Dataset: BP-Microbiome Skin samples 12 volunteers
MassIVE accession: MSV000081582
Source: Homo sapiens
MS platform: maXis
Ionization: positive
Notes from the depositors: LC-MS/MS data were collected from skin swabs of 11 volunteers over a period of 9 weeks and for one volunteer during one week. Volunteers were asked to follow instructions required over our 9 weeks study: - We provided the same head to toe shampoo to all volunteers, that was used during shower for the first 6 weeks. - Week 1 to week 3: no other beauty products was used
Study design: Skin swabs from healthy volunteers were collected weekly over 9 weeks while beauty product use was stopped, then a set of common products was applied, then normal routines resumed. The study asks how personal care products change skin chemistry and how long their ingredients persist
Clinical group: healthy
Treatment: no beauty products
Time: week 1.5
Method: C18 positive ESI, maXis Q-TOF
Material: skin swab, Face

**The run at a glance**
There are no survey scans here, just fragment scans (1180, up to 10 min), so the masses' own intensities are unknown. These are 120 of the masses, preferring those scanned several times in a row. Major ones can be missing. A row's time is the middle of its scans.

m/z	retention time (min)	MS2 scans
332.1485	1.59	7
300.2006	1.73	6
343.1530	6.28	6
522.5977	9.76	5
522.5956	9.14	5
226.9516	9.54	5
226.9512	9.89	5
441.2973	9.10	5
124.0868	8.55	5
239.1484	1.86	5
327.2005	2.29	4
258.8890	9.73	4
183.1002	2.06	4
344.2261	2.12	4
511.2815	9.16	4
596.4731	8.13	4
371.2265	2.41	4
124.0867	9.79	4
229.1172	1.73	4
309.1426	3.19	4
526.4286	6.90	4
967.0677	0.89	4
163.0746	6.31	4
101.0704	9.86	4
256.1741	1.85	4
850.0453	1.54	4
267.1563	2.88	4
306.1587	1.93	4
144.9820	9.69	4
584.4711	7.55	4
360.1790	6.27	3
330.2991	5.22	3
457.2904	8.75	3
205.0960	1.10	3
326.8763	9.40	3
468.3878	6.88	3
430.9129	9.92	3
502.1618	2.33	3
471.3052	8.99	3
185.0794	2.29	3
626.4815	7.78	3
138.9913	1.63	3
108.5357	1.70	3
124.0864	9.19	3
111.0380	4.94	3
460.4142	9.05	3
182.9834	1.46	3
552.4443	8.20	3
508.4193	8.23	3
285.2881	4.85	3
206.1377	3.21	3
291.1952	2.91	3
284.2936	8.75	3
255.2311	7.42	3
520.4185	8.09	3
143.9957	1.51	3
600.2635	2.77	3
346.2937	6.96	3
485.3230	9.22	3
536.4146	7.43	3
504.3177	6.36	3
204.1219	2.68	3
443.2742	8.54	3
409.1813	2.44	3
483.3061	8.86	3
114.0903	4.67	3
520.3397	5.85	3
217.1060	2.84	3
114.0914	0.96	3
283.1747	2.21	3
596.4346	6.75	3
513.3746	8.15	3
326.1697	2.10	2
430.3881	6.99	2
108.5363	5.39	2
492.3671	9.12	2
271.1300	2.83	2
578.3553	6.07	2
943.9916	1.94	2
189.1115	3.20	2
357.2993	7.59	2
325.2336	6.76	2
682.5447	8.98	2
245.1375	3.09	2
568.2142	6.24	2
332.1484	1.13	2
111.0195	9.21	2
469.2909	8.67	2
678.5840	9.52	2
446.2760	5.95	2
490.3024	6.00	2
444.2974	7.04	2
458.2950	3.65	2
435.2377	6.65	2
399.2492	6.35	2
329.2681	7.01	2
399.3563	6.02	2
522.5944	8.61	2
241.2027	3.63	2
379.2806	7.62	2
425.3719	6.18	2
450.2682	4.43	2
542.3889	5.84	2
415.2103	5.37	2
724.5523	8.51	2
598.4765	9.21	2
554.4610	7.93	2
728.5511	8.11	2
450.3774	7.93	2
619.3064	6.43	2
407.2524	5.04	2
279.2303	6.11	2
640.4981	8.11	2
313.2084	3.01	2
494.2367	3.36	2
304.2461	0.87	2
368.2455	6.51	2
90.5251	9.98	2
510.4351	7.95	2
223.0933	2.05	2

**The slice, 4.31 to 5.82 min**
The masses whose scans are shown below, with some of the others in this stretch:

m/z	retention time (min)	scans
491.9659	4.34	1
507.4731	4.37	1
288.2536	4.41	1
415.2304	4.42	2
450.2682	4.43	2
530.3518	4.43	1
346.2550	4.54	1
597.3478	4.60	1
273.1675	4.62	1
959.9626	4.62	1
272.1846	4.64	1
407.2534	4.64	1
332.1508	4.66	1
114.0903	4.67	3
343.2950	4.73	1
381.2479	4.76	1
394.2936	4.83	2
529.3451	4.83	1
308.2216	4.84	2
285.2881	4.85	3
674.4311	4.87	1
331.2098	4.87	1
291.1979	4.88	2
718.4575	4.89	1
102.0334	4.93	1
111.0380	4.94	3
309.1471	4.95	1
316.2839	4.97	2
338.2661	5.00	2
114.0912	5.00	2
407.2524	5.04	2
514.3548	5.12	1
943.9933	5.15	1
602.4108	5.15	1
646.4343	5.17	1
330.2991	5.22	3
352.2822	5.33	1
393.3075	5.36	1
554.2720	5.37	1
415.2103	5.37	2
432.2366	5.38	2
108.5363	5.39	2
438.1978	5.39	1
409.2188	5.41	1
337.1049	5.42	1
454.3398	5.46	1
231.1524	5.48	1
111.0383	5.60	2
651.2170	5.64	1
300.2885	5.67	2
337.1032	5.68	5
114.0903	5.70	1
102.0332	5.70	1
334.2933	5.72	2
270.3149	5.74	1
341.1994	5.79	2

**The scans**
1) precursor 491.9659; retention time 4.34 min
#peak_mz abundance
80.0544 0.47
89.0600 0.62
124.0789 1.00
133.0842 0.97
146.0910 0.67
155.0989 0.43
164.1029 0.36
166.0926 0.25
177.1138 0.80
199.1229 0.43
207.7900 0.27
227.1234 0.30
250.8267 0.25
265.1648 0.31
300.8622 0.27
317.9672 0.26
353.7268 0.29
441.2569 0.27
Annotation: Small ions: 146.0910 C5H12N3O2+, 89.0600 C4H9O2+. No confident formula. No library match.

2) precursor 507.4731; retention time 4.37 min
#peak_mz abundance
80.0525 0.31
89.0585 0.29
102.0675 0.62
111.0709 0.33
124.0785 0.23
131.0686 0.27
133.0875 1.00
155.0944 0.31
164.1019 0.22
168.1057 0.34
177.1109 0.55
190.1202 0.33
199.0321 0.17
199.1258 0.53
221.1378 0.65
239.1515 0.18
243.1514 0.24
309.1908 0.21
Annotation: Small ions: 89.0585 C4H9O2+. No confident formula. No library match.

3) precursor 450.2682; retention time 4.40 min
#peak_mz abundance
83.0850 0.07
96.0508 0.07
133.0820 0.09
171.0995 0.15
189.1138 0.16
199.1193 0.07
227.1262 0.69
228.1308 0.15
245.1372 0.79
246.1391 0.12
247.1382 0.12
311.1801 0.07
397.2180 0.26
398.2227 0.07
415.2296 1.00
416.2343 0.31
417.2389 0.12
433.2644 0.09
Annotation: Best ion formula, uncertain: C21H40NO9+.
Assigned peaks: 83.0850 C6H11+; 227.1262 C12H19O4+; 245.1372 C12H21O5+; 397.2180 C21H33O7+; 415.2296 C21H35O8+

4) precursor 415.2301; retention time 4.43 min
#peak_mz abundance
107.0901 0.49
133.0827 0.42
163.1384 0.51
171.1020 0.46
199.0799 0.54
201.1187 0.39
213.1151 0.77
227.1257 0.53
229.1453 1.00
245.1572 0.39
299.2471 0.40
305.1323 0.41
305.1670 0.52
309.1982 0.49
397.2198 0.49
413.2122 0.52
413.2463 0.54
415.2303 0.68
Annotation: Best ion formula, uncertain: C21H35O8+. Possibly formed in the source. Some main peaks are unassigned, so the spectrum may be mixed.

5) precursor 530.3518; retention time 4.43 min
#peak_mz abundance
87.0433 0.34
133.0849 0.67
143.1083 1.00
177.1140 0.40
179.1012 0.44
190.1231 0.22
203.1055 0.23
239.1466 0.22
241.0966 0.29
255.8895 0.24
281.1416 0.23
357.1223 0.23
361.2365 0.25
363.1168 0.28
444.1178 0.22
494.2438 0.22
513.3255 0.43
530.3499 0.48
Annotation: Best ion formula, uncertain: C28H52NO6S+. This spectrum alone may not be enough to confirm it. Some main peaks are unassigned, so the spectrum may be mixed.

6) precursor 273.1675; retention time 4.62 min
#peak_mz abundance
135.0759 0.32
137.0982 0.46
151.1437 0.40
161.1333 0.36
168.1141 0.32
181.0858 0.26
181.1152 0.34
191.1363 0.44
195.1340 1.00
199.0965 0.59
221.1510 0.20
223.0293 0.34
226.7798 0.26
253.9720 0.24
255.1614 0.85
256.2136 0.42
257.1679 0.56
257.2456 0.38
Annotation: Best ion formula, uncertain: C14H25O5+. Another ion of the same compound would help confirm this. Some main peaks are unassigned, so the spectrum may be mixed.

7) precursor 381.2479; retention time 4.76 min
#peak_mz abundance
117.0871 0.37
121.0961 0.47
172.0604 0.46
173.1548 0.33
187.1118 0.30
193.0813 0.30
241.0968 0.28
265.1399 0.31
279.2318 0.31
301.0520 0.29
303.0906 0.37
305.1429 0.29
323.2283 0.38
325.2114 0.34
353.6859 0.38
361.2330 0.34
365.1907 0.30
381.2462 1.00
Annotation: Small ions: 173.1548 C10H21O2+, 121.0961 C4H13N2O2+. No confident formula. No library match.

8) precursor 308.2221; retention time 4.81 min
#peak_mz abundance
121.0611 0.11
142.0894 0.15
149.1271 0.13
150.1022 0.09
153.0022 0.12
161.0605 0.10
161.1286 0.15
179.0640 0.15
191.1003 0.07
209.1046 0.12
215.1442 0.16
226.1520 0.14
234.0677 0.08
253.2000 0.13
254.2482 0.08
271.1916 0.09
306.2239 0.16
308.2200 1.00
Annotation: Best ion formula, uncertain: C18H30NO3+. A better scan would help confirm this.

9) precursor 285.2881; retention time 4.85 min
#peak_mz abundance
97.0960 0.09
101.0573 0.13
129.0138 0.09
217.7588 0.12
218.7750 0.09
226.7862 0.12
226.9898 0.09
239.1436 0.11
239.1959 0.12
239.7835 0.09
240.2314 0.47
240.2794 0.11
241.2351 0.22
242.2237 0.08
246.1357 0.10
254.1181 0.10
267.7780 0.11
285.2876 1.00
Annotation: The ion is C17H37N2O+. A better scan would help confirm this.

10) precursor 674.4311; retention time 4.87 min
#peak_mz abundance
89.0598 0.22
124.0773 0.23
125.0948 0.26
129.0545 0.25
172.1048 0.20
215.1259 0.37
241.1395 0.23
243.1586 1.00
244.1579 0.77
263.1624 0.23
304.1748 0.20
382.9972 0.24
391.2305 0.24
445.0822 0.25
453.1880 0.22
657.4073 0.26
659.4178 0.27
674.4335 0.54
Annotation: Losses from the precursor: NH3 to 657.4073. Small ions: 89.0598 C4H9O2+. No confident formula. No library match.

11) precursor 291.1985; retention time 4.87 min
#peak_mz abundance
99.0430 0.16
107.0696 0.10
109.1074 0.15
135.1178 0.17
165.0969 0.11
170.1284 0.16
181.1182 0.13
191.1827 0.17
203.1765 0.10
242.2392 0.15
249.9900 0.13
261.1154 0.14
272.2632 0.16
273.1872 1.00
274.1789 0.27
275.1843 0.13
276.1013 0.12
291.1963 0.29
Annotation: Losses from the precursor: H2O to 273.1872. Small ions: 135.1178 C10H15+, 107.0696 C4H11O3+. Candidate ion formulas, none certain: C15H31O3S+ 0.28. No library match.

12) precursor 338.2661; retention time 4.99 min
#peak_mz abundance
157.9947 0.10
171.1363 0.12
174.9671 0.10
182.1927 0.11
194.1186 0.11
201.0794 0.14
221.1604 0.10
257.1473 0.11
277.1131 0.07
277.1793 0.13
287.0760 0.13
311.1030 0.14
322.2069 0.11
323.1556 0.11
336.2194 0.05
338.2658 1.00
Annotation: Best ion formula, uncertain: C18H37NNaO3+. Another ion of the same compound would help confirm this.

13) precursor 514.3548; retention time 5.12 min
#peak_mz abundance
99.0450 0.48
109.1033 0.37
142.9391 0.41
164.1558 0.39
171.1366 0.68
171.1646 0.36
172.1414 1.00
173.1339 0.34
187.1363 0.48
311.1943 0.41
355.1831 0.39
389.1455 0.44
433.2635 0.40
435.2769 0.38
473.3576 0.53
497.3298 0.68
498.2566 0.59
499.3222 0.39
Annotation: Losses from the precursor: NH3 to 497.3298. Small ions: 99.0450 C5H7O2+. No confident formula. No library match.

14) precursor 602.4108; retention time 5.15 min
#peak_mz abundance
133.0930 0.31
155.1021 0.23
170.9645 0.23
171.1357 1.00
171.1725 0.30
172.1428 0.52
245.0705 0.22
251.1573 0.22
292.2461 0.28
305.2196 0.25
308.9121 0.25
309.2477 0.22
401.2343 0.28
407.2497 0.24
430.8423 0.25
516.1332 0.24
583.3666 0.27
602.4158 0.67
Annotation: Small ions: 172.1428 C8H18N3O+. No confident formula. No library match.

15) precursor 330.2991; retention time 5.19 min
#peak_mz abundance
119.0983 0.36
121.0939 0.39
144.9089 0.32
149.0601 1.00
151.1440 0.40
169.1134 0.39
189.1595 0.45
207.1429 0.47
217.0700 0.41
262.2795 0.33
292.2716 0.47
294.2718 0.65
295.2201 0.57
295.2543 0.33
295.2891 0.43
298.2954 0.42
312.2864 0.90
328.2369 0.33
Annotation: Best ion formula, uncertain: C19H40NO3+. Some main peaks are unassigned, so the spectrum may be mixed.

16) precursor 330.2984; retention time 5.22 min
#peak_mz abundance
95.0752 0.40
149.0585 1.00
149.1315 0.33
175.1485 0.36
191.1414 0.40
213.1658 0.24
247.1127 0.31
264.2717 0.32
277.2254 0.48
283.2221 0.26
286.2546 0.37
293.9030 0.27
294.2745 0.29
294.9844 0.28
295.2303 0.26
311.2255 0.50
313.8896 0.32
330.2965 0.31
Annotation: Best ion formula, uncertain: C19H40NO3+. A better scan would help confirm this. Some main peaks are unassigned, so the spectrum may be mixed.

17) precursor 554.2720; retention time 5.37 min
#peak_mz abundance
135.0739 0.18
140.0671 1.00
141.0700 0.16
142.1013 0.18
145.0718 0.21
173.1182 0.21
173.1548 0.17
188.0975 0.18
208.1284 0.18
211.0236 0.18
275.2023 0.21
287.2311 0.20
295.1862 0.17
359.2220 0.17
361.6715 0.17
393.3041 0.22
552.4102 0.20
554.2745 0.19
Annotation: Small ions: 173.1548 C10H21O2+. No confident formula. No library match.

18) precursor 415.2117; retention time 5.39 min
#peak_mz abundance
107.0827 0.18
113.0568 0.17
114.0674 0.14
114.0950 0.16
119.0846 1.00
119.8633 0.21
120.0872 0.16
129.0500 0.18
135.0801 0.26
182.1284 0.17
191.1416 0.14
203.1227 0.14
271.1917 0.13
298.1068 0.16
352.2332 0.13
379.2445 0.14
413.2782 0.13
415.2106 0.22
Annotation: The ion is C24H31O6+. A better scan would help confirm this. Some main peaks are unassigned, so the spectrum may be mixed.

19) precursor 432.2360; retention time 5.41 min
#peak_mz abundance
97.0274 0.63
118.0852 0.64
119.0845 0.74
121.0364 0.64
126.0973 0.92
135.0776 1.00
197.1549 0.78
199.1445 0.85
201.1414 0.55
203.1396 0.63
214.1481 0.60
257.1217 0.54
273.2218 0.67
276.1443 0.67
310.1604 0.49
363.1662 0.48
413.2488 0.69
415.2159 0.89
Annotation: The ion is C24H34NO6+. A better scan would help confirm this. Some main peaks are unassigned, so the spectrum may be mixed.

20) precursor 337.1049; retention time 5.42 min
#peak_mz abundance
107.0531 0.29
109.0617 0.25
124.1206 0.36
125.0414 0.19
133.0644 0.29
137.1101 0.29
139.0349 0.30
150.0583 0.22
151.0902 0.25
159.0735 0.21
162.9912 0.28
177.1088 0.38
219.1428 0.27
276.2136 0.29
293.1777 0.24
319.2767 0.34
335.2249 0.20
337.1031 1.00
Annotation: Best ion formula, uncertain: C18H18NaO5+. Another ion of the same compound would help confirm this. Some main peaks are unassigned, so the spectrum may be mixed.

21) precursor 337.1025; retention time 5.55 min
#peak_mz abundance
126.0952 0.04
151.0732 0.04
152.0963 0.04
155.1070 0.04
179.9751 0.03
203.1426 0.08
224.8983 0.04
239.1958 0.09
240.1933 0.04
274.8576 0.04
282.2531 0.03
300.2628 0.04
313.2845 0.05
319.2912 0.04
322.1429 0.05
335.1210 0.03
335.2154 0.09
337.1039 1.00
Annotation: The ion is C18H18NaO5+. Another ion of the same compound would help confirm this.

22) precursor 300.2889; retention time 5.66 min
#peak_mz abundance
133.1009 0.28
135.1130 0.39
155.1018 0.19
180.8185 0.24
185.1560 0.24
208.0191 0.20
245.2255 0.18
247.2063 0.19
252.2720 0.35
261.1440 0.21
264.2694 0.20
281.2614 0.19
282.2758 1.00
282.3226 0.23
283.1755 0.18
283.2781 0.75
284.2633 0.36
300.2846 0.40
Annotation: The ion is C18H38NO2+. Some main peaks are unassigned, so the spectrum may be mixed.

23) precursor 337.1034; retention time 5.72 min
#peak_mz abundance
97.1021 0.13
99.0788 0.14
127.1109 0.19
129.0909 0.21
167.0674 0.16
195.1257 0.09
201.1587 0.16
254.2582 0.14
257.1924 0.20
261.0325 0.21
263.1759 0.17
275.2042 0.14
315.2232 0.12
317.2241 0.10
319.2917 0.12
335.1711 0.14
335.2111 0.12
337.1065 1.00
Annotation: Best ion formula, uncertain: C18H18NaO5+. Another ion of the same compound would help confirm this.

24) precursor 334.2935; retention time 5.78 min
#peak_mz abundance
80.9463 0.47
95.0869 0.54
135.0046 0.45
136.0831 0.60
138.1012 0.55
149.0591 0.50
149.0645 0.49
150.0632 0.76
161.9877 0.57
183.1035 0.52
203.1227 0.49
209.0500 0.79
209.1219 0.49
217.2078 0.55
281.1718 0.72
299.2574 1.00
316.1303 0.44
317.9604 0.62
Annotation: Best ion formula, uncertain: C18H40NO4+. A better scan would help confirm this. Some main peaks are unassigned, so the spectrum may be mixed.

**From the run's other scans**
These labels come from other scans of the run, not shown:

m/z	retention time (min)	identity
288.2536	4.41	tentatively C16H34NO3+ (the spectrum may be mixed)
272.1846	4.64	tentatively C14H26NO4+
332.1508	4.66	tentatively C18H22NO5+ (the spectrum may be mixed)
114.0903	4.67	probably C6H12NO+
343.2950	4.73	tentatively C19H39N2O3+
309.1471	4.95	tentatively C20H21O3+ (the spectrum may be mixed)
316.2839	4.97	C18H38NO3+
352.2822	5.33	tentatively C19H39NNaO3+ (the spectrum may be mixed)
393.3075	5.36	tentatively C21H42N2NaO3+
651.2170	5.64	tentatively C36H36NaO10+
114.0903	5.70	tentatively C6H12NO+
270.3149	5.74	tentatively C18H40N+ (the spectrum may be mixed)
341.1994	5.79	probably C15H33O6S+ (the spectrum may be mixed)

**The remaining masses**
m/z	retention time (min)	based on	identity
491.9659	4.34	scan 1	unlabelled
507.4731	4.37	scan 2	unlabelled
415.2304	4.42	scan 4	tentatively C21H35O8+ (the spectrum may be mixed)
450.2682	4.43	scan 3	tentatively C21H40NO9+
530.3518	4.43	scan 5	tentatively C28H52NO6S+ (the spectrum may be mixed)
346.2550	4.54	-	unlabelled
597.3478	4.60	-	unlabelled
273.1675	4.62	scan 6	tentatively C14H25O5+ (the spectrum may be mixed)
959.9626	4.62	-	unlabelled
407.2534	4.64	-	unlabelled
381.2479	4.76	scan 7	unlabelled
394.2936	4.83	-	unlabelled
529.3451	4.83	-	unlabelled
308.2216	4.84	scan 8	tentatively C18H30NO3+
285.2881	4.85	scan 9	probably C17H37N2O+
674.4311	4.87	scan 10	unlabelled
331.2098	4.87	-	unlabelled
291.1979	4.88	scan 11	unlabelled
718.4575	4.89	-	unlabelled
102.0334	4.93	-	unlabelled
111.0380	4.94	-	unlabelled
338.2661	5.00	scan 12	tentatively C18H37NNaO3+
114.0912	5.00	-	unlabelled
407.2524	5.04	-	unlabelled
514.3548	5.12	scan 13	unlabelled
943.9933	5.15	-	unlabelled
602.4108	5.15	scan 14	unlabelled
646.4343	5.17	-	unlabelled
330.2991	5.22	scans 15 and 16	tentatively C19H40NO3+ (the spectrum may be mixed)
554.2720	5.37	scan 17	unlabelled
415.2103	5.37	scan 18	probably C24H31O6+ (the spectrum may be mixed)
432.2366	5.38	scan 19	probably C24H34NO6+ (the spectrum may be mixed)
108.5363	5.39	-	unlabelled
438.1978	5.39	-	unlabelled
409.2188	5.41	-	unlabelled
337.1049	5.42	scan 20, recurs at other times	tentatively C18H18NaO5+ (the spectrum may be mixed) (perhaps background, or a peak's tail)
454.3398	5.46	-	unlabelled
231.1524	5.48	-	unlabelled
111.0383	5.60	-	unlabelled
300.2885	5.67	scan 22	probably C18H38NO2+ (the spectrum may be mixed)
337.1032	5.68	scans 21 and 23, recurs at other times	probably C18H18NaO5+ (perhaps background, or a peak's tail)
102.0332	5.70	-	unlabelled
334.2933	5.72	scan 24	tentatively C18H40NO4+ (the spectrum may be mixed)